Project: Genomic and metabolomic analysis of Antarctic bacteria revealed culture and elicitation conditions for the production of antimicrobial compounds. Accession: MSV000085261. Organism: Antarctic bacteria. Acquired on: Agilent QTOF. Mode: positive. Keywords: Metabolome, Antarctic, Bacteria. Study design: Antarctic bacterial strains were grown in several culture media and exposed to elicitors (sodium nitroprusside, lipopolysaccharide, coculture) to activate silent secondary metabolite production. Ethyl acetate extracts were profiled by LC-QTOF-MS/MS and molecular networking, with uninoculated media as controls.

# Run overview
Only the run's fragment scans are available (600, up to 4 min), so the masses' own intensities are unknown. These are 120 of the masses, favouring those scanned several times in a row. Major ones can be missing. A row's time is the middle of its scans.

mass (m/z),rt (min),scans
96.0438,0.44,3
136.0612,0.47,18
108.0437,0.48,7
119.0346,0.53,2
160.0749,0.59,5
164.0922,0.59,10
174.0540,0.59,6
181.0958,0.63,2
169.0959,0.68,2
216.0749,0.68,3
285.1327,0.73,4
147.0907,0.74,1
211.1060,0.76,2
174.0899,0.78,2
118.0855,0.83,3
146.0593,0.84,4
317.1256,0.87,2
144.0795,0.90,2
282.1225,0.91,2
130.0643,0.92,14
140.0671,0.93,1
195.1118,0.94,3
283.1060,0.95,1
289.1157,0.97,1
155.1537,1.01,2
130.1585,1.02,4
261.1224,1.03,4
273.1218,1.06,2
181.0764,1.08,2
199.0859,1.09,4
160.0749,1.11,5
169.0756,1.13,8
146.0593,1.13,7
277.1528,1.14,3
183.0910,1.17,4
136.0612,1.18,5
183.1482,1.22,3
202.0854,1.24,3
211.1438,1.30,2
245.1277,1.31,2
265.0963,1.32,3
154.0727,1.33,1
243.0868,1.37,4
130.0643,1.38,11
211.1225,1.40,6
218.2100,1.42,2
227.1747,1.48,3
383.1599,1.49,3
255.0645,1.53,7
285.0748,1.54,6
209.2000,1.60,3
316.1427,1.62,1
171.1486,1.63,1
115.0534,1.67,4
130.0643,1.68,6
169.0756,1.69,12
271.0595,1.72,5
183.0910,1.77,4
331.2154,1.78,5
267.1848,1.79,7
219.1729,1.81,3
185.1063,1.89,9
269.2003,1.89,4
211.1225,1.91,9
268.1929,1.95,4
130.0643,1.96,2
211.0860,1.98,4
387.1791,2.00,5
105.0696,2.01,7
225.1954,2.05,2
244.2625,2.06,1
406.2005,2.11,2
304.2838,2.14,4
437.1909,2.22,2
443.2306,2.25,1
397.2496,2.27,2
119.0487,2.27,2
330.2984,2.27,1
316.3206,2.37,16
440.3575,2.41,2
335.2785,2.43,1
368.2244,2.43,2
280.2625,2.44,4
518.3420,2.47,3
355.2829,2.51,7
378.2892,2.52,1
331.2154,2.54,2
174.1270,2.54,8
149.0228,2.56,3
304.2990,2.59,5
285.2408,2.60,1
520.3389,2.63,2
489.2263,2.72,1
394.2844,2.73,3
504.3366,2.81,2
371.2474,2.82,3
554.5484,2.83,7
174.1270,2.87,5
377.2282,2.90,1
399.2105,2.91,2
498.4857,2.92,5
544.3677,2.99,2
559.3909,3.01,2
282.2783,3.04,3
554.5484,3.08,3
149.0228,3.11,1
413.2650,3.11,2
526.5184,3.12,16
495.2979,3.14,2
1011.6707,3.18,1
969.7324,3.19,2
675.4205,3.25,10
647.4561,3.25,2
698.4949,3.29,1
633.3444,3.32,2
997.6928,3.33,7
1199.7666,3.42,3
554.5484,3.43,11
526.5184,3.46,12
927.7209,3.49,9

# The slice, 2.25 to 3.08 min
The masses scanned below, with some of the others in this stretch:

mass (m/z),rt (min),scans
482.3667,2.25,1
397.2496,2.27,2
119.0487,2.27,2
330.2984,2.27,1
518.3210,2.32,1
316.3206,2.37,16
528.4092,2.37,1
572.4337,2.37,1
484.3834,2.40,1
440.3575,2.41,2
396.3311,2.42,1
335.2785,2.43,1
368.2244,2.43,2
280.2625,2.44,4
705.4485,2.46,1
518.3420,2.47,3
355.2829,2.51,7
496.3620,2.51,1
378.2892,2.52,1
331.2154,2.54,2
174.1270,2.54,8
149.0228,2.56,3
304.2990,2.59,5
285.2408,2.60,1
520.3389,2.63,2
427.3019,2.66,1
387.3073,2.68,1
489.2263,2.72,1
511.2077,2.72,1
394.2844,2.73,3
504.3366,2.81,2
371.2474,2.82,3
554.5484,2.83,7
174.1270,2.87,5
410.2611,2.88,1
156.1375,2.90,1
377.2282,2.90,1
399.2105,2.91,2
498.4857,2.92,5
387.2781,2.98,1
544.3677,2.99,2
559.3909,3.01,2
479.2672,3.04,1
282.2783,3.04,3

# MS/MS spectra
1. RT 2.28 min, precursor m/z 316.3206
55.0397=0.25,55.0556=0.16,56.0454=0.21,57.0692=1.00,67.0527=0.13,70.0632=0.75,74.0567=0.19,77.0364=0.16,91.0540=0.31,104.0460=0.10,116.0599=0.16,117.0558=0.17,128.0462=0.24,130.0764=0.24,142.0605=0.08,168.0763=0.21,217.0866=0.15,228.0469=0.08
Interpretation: Assigned ions: 67.0527 C5H7+, 57.0692 C4H9+, 55.0556 C4H7+. Ion formula probably C19H42NO2+. Much of the strong signal is not assigned to this ion.

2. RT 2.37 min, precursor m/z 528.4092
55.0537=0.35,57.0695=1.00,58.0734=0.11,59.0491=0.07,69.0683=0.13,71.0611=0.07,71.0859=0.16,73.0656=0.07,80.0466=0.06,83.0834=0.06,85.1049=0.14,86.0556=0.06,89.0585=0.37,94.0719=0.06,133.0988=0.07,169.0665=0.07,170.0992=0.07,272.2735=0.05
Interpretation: Fragment formulas: 89.0585 C4H9O2+, 57.0695 C4H9+, 55.0537 C4H7+. Tentatively CCCCCCCCCCOCCOCCOCCOCCOCCOCCOCCOCCO or a related isomer (C26H54O9, [M+NH4]+). (p = 0.57)

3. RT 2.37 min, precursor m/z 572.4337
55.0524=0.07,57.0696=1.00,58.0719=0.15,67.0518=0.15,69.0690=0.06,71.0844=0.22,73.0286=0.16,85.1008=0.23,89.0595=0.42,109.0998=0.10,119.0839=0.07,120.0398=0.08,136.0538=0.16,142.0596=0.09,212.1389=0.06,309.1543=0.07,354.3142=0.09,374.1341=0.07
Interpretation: Ion formula probably C28H62NO10+. A better scan would help confirm this. (p = 0.73).
Structure candidates for C28H58O10 [M+NH4]+, most likely first: CCCCCCCCCCOCCOCCOCCOCCOCCOCCOCCOCCOCCO (30%) | other (70%)

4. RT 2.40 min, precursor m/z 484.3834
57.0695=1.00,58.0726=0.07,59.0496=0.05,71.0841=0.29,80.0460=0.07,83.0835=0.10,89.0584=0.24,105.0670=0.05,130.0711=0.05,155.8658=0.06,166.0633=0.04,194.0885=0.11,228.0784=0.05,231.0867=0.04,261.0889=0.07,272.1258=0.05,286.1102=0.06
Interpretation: Fragments: 89.0584 C4H9O2+, 71.0841 C5H11+, 59.0496 C3H7O+, 57.0695 C4H9+. Ion C24H54NO8+, likely [M+NH4]+ of C24H50O8; structure open. (p = 0.84).
Structure candidates for C24H50O8 [M+NH4]+, most likely first: CCCCCCCCCCOCCOCCOCCOCCOCCOCCOCCO (50%) | CC(C)CCCCCCCOCCOCCOCCOCCOCCOCCOCCO (5%) | CCCCCCCCOCCOCCOCCOCCOCCOCCOCCOCC (4%) | other (41%)

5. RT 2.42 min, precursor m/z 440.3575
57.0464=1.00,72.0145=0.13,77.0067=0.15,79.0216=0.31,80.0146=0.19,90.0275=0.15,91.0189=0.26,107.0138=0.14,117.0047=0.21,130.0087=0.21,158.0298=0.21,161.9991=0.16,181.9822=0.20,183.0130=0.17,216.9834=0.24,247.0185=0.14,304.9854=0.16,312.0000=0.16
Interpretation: Ion formula probably C22H50NO7+. A better scan would help confirm this. Much of the strong signal is not assigned to this ion.

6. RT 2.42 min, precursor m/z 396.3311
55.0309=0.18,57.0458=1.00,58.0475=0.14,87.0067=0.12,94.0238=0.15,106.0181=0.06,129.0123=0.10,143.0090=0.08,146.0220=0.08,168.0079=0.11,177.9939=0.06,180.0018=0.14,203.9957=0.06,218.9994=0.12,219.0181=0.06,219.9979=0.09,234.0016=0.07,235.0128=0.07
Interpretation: Ion formula probably C20H46NO6+. A better scan would help confirm this. Much of the strong signal is not assigned to this ion.

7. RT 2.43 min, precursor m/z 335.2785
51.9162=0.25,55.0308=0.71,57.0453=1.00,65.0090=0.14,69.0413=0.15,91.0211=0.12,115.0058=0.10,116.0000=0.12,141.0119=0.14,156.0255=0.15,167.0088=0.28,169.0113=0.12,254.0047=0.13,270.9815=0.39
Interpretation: Ion formula probably C18H39O5+. A better scan would help confirm this. Much of the strong signal is not assigned to this ion.

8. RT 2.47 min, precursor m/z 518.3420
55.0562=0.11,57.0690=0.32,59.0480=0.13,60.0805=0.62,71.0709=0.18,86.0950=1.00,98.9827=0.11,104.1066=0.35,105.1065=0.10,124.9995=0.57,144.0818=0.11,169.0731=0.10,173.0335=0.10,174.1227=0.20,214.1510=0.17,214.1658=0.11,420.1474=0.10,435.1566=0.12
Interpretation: Low-mass fragments fit 104.1066 C5H14NO+, 86.0950 C5H12N+, 60.0805 C3H10N+, 59.0480 C3H7O+, 57.0690 C4H9+. Commonly read as 104.1066 (choline), 86.0950 (leucine or isoleucine immonium), though other structures fit.

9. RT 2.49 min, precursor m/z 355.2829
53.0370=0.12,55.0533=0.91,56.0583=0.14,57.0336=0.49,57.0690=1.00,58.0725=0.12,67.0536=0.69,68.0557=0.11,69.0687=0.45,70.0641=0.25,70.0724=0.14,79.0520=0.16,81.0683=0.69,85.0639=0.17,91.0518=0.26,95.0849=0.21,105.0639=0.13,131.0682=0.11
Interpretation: Low-mass fragments fit 70.0641 C4H8N+, 69.0687 C5H9+, 57.0690 C4H9+, 57.0336 C3H5O+, 55.0533 C4H7+. Commonly read as 70.0641 (proline immonium), though other structures fit.

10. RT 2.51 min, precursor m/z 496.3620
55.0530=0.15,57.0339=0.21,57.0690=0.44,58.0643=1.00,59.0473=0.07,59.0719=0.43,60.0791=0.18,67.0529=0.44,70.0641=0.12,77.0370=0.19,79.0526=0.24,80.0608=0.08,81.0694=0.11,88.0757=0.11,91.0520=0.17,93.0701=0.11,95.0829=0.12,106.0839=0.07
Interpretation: Low-mass fragments fit 60.0791 C3H10N+, 58.0643 C3H8N+, 57.0690 C4H9+, 57.0339 C3H5O+, 55.0530 C4H7+.

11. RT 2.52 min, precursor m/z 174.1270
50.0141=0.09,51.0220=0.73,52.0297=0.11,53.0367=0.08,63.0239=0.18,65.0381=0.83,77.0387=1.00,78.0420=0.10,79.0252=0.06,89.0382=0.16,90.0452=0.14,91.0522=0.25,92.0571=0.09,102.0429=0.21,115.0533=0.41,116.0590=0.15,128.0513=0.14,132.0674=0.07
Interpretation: The ion is C12H16N+. (p = 1.00)

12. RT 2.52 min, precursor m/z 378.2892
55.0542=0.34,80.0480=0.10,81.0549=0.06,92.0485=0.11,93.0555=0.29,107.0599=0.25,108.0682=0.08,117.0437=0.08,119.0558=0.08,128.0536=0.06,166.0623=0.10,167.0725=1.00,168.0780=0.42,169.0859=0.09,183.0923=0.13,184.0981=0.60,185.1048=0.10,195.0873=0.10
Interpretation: Low-mass fragments fit 55.0542 C4H7+.

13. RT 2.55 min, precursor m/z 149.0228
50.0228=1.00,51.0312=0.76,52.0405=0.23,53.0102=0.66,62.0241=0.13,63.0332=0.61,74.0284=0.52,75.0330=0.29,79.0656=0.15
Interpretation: Ion formula probably C8H5O3+. Much of the strong signal is not assigned to this ion.

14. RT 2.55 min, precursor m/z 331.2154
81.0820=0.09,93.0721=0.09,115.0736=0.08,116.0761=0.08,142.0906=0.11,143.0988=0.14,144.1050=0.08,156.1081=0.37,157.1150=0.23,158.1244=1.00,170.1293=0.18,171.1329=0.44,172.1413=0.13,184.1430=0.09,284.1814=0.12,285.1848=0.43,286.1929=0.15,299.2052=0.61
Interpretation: Ion formula probably C23H27N2+. A better scan would help confirm this. Much of the strong signal is not assigned to this ion.

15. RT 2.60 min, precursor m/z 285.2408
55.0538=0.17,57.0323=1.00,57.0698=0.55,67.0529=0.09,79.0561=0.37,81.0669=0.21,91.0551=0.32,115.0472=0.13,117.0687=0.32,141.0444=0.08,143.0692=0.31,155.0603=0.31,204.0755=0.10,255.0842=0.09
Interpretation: Fragment formulas: 57.0698 C4H9+, 57.0323 C3H5O+. Ion formula probably C17H33O3+. (p = 0.61)

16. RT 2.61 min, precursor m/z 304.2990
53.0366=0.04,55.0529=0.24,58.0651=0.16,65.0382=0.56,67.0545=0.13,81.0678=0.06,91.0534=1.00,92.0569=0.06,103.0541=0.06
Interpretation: Fragments: 91.0534 C7H7+, 65.0382 C5H5+, 58.0651 C3H8N+, 55.0529 C4H7+. Likely Benzododecinium, CCCCCCCCCCCC[N+](C)(C)Cc1ccccc1 or a close isomer (C21H38N, [M]+). (p = 0.85)

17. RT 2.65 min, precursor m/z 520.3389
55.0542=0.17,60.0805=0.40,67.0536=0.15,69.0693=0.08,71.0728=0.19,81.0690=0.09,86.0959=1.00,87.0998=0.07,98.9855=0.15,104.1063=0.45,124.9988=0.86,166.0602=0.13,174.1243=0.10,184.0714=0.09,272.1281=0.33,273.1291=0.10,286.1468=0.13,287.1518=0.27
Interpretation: Fragments: 272.1281 C16H18NO3+, 124.9988 C2H6O4P+, 104.1063 C5H14NO+, 86.0959 C5H12N+, 60.0805 C3H10N+, 55.0542 C4H7+. The ion is C26H51NO7P+. (p = 1.00)

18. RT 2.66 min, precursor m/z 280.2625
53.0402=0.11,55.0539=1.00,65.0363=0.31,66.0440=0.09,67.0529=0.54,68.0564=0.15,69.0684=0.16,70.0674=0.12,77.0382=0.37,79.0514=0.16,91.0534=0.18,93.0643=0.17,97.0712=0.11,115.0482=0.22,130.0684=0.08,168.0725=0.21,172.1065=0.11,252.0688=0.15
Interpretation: Ion formula probably C18H34NO+. A better scan would help confirm this. (p = 0.81)

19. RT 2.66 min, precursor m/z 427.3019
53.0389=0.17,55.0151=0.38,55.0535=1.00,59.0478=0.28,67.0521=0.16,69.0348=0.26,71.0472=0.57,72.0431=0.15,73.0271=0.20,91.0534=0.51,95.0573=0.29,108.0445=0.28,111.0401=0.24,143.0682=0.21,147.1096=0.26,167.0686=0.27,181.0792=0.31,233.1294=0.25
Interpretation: Low-mass fragments fit 73.0271 C3H5O2+, 69.0348 C4H5O+, 59.0478 C3H7O+, 55.0535 C4H7+, 53.0389 C4H5+.

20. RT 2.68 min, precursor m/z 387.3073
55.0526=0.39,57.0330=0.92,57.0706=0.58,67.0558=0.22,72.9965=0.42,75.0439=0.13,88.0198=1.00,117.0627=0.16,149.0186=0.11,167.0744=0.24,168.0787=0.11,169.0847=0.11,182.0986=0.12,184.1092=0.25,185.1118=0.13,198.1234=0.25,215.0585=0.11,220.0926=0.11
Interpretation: The ion is C22H43O5+. A better scan would help confirm this. (p = 0.93)

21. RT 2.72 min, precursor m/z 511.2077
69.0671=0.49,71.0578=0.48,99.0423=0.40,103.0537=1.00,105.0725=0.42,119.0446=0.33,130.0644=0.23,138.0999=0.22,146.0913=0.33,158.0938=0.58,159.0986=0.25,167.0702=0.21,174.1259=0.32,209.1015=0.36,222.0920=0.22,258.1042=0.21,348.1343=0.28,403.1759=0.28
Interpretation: No annotation.

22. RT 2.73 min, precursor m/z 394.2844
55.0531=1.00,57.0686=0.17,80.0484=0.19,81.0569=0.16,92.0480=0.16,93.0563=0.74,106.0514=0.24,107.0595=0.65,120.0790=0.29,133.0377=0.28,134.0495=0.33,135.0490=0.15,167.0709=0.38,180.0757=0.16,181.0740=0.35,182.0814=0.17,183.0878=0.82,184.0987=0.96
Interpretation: Low-mass fragments fit 57.0686 C4H9+, 55.0531 C4H7+.

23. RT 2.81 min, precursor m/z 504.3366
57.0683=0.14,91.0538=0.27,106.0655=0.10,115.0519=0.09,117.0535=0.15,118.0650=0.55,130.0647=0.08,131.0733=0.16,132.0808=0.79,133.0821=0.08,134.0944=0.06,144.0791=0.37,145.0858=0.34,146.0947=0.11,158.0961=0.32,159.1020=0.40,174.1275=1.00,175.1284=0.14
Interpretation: Low-mass fragments fit 174.1275 C12H16N+, 158.0961 C11H12N+, 132.0808 C9H10N+, 118.0650 C8H8N+, 117.0535 C5H9O3+.

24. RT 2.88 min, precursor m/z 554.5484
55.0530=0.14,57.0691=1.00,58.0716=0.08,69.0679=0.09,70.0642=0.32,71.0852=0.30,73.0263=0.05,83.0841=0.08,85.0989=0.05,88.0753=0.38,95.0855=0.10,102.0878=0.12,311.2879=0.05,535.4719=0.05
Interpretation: Fragment formulas: 71.0852 C5H11+, 57.0691 C4H9+, 55.0530 C4H7+. Ion formula probably C35H72NO3+. (p = 0.88)

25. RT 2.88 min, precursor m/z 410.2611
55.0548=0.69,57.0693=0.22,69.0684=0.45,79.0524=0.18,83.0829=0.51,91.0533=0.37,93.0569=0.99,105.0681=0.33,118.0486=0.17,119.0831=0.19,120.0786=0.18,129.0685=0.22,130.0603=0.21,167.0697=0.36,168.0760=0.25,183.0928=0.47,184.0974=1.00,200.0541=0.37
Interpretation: Ion formula probably C25H36N3S+. A better scan would help confirm this. (p = 0.76)

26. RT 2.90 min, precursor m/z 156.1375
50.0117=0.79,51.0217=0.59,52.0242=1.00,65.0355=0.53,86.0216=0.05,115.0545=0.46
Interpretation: Ion formula probably C9H18NO+. Much of the strong signal is not assigned to this ion.

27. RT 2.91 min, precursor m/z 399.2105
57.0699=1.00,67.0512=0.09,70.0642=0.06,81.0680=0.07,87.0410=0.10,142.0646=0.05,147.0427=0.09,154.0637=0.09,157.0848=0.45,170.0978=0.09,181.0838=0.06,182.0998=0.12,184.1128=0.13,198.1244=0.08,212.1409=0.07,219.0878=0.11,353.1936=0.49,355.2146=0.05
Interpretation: Low-mass fragments fit 70.0642 C4H8N+, 57.0699 C4H9+.

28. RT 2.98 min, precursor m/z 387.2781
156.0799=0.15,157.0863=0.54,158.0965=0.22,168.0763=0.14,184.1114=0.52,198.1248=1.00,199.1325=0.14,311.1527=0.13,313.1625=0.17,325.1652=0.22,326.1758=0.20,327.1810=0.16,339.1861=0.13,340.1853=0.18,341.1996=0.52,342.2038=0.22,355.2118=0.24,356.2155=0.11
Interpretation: Assigned ions: 184.1114 C13H14N+, 158.0965 C11H12N+. Ion formula probably C27H35N2+. Much of the strong signal is not assigned to this ion.

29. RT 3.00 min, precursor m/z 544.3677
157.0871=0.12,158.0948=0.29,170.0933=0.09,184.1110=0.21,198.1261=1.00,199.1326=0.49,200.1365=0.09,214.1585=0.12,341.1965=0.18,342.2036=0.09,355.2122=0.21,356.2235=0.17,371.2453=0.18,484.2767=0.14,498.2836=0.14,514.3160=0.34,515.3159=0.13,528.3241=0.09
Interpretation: Assigned product ions: 514.3160 C36H40N3+, 371.2453 C26H31N2+, 355.2122 C25H27N2+, 198.1261 C14H16N+, 184.1110 C13H14N+, 158.0948 C11H12N+. Ion formula probably C38H46N3+. (p = 0.68).
Structure candidates for C38H45N3 [M+H]+, most likely first: CC1=CC(C)(C)Nc2ccc(Cc3cc(Cc4ccc5c(c4)C(C)=CC(C)(C)N5)c4c(c3)C(C)=CC(C)(C)N4)cc21 (11%) | CC1=CC(C)(C)Nc2ccc(C(C)(c3ccc4c(c3)C(C)=CC(C)(C)N4)c3ccc4c(c3)C(C)=CC(C)(C)N4)cc21 (in silico) (10%) | other (79%)

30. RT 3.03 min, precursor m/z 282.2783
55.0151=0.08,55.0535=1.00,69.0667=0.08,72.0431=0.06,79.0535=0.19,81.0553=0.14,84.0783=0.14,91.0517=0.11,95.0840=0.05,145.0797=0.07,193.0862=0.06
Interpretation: The ion is C18H36NO+. A better scan would help confirm this. (p = 0.97)

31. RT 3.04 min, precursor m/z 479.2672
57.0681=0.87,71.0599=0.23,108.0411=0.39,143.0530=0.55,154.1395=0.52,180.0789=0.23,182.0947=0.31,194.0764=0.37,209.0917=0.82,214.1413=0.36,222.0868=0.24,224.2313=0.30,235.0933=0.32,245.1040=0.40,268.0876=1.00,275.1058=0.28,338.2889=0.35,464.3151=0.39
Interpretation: Ion formula probably C28H41NaO3P+. Another ion of the same compound would help confirm this. Much of the strong signal is not assigned to this ion.

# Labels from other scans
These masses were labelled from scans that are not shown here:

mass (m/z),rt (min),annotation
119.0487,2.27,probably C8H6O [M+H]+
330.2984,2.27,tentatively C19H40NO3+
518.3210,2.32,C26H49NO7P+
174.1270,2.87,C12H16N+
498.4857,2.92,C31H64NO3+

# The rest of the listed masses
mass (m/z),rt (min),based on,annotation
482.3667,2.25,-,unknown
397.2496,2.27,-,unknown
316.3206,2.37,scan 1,tentatively C19H42NO2+ (the spectrum may be mixed)
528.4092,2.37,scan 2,"tentatively CCCCCCCCCCOCCOCCOCCOCCOCCOCCOCCOCCO or an isomer, C26H54O9 [M+NH4]+, usually a lab contaminant"
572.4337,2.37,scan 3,"tentatively C28H62NO10+, in a PEG-type series, so probably a contaminant"
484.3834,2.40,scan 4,"probably C24H50O8 [M+NH4]+, in a PEG-type series, so probably a contaminant"
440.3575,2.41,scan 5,"tentatively C22H50NO7+ (the spectrum may be mixed), in a PEG-type series, so probably a contaminant"
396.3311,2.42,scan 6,"tentatively C20H46NO6+ (the spectrum may be mixed), in a PEG-type series, so probably a contaminant"
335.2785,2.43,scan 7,tentatively C18H39O5+ (the spectrum may be mixed)
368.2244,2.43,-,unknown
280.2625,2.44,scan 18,tentatively C18H34NO+
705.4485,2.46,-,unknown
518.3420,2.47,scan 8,unknown
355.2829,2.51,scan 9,unknown
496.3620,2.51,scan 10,unknown
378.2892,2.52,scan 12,unknown
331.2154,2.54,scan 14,tentatively C23H27N2+ (the spectrum may be mixed)
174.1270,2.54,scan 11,C12H16N+
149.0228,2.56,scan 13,tentatively C8H5O3+ (the spectrum may be mixed)
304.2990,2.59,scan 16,"likely Benzododecinium or an isomer, C21H38N [M]+, usually a lab contaminant"
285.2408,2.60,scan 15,tentatively C17H33O3+
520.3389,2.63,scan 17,C26H51NO7P+
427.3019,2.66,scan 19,unknown
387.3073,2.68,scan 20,probably C22H43O5+
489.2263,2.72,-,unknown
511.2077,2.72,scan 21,unknown
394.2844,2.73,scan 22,unknown
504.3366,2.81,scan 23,unknown
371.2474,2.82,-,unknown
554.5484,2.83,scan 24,tentatively C35H72NO3+
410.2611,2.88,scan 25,tentatively C25H36N3S+
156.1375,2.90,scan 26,tentatively C9H18NO+ (the spectrum may be mixed)
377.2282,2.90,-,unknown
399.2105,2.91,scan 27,unknown
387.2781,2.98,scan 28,tentatively C27H35N2+ (the spectrum may be mixed)
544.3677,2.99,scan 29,tentatively C38H46N3+
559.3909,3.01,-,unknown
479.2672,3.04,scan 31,tentatively C28H41NaO3P+ (the spectrum may be mixed)
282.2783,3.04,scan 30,probably C18H36NO+